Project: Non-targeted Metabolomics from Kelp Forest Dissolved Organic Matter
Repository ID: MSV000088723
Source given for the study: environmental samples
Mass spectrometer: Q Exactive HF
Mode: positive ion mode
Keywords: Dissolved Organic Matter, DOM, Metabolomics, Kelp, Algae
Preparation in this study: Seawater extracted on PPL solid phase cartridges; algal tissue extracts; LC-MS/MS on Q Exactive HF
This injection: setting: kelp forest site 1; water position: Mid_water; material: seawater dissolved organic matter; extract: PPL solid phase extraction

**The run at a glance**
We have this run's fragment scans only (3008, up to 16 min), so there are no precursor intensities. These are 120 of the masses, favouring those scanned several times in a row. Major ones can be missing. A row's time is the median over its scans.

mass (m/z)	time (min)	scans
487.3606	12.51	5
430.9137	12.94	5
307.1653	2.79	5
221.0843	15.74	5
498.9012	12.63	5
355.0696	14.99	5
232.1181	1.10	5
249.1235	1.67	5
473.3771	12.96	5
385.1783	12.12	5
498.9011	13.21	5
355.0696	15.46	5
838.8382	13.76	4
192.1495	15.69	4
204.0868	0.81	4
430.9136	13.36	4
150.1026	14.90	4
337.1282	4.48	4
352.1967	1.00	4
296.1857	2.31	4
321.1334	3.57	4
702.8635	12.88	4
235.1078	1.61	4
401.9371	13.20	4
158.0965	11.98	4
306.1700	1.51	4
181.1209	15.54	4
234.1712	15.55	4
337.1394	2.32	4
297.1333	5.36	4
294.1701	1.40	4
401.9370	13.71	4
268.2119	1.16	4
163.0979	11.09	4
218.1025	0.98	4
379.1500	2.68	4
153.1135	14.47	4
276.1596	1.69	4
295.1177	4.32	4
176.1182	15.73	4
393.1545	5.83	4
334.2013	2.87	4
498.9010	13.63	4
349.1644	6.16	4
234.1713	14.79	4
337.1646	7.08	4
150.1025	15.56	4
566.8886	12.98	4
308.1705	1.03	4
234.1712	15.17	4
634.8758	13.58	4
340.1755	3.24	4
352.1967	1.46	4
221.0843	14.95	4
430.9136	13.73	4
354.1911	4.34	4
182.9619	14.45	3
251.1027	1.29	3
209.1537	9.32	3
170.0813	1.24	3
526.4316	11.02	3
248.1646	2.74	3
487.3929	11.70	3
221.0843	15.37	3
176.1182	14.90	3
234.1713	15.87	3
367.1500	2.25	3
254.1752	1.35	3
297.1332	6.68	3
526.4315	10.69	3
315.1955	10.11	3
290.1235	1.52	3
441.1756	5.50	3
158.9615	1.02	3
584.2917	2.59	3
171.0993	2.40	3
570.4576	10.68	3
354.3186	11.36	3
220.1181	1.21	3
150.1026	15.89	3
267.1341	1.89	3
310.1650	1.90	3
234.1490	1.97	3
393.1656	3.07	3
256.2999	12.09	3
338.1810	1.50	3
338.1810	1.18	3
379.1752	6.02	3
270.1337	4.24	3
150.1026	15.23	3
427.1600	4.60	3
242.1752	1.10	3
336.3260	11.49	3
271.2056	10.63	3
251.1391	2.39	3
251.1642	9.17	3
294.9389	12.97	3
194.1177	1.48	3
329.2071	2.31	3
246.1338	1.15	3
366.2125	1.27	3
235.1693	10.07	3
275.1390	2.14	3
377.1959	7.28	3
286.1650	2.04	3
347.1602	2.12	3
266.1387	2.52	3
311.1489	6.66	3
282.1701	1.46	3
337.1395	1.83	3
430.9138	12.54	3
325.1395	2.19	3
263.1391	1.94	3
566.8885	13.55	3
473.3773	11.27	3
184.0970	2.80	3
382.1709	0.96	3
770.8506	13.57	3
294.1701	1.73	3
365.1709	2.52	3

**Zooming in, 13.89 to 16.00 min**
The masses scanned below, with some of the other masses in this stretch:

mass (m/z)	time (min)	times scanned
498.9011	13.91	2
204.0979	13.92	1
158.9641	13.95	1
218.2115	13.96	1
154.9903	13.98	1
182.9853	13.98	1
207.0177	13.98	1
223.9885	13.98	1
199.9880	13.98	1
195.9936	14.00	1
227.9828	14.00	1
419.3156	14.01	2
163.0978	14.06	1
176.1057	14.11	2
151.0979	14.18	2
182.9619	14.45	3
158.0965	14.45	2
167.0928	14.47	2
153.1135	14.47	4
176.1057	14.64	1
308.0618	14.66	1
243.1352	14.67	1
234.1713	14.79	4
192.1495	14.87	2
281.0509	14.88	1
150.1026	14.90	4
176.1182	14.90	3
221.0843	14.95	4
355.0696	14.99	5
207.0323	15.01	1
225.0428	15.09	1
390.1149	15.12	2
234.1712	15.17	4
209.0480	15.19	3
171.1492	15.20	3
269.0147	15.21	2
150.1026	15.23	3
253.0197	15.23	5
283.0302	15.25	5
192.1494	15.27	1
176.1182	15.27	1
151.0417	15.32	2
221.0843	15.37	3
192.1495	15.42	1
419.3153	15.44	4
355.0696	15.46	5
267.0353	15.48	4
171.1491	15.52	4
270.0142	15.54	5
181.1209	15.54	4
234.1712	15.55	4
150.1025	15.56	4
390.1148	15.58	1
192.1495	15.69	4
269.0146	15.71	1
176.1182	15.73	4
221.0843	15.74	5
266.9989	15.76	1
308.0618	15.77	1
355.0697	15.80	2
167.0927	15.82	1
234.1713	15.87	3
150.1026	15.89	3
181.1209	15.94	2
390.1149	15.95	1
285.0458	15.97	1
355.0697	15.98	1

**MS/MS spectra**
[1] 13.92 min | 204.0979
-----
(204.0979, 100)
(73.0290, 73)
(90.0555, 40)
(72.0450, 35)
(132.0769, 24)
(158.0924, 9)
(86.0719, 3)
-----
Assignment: Ion formula probably C7H14N3O4+. Estimated probability 0.82.
Peak formulas, by exact mass: 204.0979 = precursor; 158.0924 = C6H12N3O2+ loss of CH2O2; 132.0769 = C4H10N3O2+ loss of C3H4O2; 90.0555 = C3H8NO2+ loss of C4H6N2O2; 86.0719 = C3H8N3+ loss of C4H6O4; 73.0290 = C3H5O2+ loss of C4H9N3O2; 72.0450 = C3H6NO+ loss of C4H8N2O3

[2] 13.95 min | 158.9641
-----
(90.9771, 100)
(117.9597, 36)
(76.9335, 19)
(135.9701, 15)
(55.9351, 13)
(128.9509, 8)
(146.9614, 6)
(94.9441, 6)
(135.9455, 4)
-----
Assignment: Likely salt cluster ion. Estimated probability 0.80.

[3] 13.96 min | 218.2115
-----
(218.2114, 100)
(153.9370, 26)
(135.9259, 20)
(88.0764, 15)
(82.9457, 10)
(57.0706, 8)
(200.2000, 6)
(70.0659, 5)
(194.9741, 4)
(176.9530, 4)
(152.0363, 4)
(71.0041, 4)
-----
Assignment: The ion is C12H28NO2+.

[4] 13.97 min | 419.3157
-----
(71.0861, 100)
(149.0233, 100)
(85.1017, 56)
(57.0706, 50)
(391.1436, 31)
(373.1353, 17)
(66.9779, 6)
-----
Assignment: C26H43O4+; most likely C26H42O4 as [M+H]+. No structure assigned. Estimated probability 0.96. Likely class: Benzene and substituted derivatives.
Peak formulas, by exact mass: 149.0233 = C8H5O3+; 85.1017 = C6H13+; 71.0861 = C5H11+; 57.0706 = C4H9+

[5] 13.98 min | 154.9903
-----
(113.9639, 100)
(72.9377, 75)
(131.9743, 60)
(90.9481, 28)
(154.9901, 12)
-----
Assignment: Likely inorganic or metal-containing ion. Estimated probability 0.80.

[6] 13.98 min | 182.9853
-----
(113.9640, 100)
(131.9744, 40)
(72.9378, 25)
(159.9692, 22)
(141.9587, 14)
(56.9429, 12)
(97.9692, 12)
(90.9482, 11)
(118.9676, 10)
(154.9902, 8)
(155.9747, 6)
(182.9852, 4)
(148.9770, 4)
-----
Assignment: Likely inorganic or metal-containing ion. Estimated probability 0.80.

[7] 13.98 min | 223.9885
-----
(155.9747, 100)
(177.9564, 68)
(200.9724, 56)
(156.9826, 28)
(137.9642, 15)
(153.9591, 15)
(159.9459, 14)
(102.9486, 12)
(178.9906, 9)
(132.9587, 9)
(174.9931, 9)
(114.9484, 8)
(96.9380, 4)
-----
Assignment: Likely inorganic or metal-containing ion. Estimated probability 0.80.

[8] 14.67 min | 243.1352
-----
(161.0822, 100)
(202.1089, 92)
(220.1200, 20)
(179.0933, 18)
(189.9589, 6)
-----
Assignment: The ion is C12H15N6+. This ion alone may not settle the call. Estimated probability 0.98.
Peak formulas, by exact mass: 202.1089 = C10H12N5+ loss of C2H3N; 161.0822 = C8H9N4+ loss of C4H6N2

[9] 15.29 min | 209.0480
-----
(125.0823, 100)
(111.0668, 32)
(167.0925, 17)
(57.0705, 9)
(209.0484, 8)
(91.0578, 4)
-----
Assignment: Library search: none. Formula: undetermined. Low-mass fragments fit 111.0668 C4H7N4+.

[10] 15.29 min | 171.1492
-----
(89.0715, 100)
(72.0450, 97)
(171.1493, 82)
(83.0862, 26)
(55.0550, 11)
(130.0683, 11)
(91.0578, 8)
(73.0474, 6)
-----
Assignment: C9H19N2O+; most likely C9H18N2O as [M+H]+. No structure assigned. Estimated probability 0.89.
Ranked candidates for C9H18N2O [M+H]+: 3-Cyclohexyl-1,1-dimethylurea, CN(C)C(=O)NC1CCCCC1 15%; other 85%
Peak formulas, by exact mass: 171.1493 = precursor; 89.0715 = C3H9N2O+ loss of C6H10; 83.0862 = C6H11+ loss of C3H8N2O; 72.0450 = C3H6NO+ loss of C6H13N; 55.0550 = C4H7+ loss of C5H12N2O

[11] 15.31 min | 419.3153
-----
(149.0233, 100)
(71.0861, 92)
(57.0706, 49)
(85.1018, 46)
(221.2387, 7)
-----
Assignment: C26H43O4+; most likely C26H42O4 as [M+H]+. No structure assigned. Estimated probability 0.98. Likely class: Benzene and substituted derivatives.
Peak formulas, by exact mass: 149.0233 = C8H5O3+; 85.1018 = C6H13+; 71.0861 = C5H11+; 57.0706 = C4H9+

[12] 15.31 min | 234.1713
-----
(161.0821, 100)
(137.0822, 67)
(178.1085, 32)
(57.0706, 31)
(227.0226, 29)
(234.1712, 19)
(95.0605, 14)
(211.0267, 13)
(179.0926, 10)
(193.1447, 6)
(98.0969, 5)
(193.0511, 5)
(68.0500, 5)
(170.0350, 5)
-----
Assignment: C12H20N5+; most likely C12H19N5 as [M+H]+. No structure assigned. Estimated probability 0.75.
Peak formulas, by exact mass: 234.1712 = precursor; 193.1447 = C10H17N4+ loss of C2H3N; 178.1085 = C8H12N5+ loss of C4H8; 161.0821 = C8H9N4+ loss of C4H11N; 137.0822 = C6H9N4+ loss of C6H11N; 98.0969 = C6H12N+ loss of C6H8N4; 95.0605 = C5H7N2+ loss of C7H13N3; 68.0500 = C4H6N+ loss of C8H14N4; 57.0706 = C4H9+ loss of C8H11N5

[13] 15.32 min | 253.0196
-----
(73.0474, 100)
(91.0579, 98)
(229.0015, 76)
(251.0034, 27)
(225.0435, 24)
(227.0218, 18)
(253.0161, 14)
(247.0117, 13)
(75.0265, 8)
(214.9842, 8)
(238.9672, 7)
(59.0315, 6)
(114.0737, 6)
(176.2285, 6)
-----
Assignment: Probably not a sample metabolite as such: iron adduct ion, FeC7H17O4S+. Estimated probability 0.92.

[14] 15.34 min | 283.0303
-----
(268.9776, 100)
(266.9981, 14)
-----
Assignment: Likely inorganic or metal-containing ion. Estimated probability 0.80.

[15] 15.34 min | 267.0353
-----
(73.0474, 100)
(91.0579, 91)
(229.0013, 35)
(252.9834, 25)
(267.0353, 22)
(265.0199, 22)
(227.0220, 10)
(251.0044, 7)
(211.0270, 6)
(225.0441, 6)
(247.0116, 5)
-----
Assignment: Likely metal adduct ion. A better scan would help confirm this. Estimated probability 0.95.

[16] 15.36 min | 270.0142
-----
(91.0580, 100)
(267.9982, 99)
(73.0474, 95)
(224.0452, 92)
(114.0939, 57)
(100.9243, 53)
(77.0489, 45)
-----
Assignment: Likely siloxane background ion. A better scan would help confirm this. Estimated probability 0.93.

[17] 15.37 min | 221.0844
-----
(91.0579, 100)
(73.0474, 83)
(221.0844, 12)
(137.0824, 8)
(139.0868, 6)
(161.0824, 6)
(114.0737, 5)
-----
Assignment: Likely metal adduct ion. Estimated probability 0.97.

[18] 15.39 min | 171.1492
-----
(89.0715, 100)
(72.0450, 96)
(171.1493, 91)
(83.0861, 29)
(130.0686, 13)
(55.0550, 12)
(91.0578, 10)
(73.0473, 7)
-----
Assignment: C9H19N2O+; most likely C9H18N2O as [M+H]+. No structure assigned. Estimated probability 0.89.
Ranked candidates for C9H18N2O [M+H]+: 3-Cyclohexyl-1,1-dimethylurea, CN(C)C(=O)NC1CCCCC1 15%; other 85%
Peak formulas, by exact mass: 171.1493 = precursor; 89.0715 = C3H9N2O+ loss of C6H10; 83.0861 = C6H11+ loss of C3H8N2O; 72.0450 = C3H6NO+ loss of C6H13N; 55.0550 = C4H7+ loss of C5H12N2O

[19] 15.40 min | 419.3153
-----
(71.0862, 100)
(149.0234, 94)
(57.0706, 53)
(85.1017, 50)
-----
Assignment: C26H43O4+; most likely C26H42O4 as [M+H]+. No structure assigned. Estimated probability 0.98. Likely class: Benzene and substituted derivatives.
Peak formulas, by exact mass: 149.0234 = C8H5O3+; 85.1017 = C6H13+; 71.0862 = C5H11+; 57.0706 = C4H9+

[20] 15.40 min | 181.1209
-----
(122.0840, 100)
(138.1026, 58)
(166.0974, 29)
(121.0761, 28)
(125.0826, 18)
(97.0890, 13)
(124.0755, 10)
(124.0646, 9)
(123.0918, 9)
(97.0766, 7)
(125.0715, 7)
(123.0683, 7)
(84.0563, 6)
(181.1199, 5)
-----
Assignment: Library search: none. Formula: undetermined. Low-mass fragments fit 166.0974 C8H12N3O+, 138.1026 C7H12N3+, 125.0826 C5H9N4+, 125.0715 C6H9N2O+, 124.0755 C7H10NO+, 123.0918 C7H11N2+, 121.0761 C7H9N2+.

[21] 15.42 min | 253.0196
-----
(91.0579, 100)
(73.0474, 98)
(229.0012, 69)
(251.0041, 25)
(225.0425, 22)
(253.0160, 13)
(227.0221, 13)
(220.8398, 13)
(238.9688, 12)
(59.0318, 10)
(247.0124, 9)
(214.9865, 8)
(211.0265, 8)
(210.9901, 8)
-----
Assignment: Probably not a sample metabolite as such: iron adduct ion, FeC7H17O4S+. Estimated probability 0.92.

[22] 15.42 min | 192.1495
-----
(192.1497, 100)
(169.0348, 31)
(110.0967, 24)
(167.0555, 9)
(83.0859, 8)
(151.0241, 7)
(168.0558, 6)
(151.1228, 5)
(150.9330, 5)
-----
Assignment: Ion formula probably C11H18N3+.

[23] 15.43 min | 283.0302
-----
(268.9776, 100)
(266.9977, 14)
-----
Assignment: Likely inorganic or metal-containing ion. Estimated probability 0.80.

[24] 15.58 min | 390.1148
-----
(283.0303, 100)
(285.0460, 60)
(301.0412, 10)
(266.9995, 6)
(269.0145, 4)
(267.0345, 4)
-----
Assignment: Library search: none. Candidate ion formulas, none certain: C23H20NO3S+ 0.14.

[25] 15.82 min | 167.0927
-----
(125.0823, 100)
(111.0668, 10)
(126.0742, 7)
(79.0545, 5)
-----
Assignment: C7H11N4O+; most likely C7H10N4O as [M+H]+. No structure assigned. Estimated probability 0.75. Likely class: Organonitrogen compounds.
Ranked candidates for C7H10N4O [M+H]+: CC(=O)Nc1nc(C)nc(C)n1 (in silico) 9%; CC(=O)Nc1nnc(C)c(C)n1 (in silico) 7%; other 84%
Peak formulas, by exact mass: 125.0823 = C5H9N4+ loss of C2H2O; 111.0668 = C4H7N4+ loss of C3H4O

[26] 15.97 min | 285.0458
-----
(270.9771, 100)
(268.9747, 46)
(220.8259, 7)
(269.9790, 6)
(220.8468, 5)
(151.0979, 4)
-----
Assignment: Likely inorganic or metal-containing ion. Estimated probability 0.80.

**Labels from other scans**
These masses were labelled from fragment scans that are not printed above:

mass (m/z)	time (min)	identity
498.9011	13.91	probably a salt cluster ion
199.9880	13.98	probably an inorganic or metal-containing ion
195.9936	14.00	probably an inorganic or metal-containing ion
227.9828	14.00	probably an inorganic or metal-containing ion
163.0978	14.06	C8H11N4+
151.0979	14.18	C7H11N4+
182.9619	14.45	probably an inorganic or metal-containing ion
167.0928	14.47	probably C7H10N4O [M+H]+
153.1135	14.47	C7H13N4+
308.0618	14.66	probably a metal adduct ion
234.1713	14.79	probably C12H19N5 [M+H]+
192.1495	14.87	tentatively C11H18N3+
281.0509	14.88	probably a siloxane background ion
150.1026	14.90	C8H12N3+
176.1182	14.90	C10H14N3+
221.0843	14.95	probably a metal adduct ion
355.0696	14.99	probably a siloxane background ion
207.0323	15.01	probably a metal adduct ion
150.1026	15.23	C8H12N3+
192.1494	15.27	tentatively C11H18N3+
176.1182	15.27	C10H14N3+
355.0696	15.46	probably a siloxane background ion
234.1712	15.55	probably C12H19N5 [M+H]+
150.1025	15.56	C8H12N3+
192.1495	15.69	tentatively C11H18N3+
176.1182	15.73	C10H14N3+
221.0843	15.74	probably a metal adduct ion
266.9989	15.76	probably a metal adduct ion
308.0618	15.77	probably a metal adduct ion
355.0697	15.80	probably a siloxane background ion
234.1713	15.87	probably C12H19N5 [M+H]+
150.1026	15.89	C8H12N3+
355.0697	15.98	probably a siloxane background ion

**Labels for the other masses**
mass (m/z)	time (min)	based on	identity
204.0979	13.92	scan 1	tentatively C7H14N3O4+
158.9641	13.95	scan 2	probably a salt cluster ion
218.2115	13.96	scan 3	probably C12H28NO2+
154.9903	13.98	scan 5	probably an inorganic or metal-containing ion
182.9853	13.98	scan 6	probably an inorganic or metal-containing ion
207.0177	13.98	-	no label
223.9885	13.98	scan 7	probably an inorganic or metal-containing ion
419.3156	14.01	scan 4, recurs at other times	probably C26H42O4 [M+H]+ (perhaps background, or a peak's tail)
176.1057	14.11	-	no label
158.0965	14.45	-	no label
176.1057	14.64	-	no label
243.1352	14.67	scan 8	probably C12H15N6+
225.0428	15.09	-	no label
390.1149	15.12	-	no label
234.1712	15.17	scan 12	probably C12H19N5 [M+H]+
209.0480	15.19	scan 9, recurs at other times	no label (perhaps background, or a peak's tail)
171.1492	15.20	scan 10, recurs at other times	probably C9H18N2O [M+H]+ (perhaps background, or a peak's tail)
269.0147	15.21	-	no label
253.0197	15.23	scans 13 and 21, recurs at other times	probably an iron adduct ion (perhaps background, or a peak's tail)
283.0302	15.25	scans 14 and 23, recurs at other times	probably an inorganic or metal-containing ion (perhaps background, or a peak's tail)
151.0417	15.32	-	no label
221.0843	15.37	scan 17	probably a metal adduct ion
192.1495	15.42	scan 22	tentatively C11H18N3+
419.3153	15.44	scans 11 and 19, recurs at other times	probably C26H42O4 [M+H]+ (perhaps background, or a peak's tail)
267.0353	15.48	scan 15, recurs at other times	probably a metal adduct ion (perhaps background, or a peak's tail)
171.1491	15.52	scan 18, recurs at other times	probably C9H18N2O [M+H]+ (perhaps background, or a peak's tail)
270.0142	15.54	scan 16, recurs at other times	probably a siloxane background ion (perhaps background, or a peak's tail)
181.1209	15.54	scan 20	no label
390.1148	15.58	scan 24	no label
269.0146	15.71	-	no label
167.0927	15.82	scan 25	probably C7H10N4O [M+H]+
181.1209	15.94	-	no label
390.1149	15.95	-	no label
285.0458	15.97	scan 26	probably an inorganic or metal-containing ion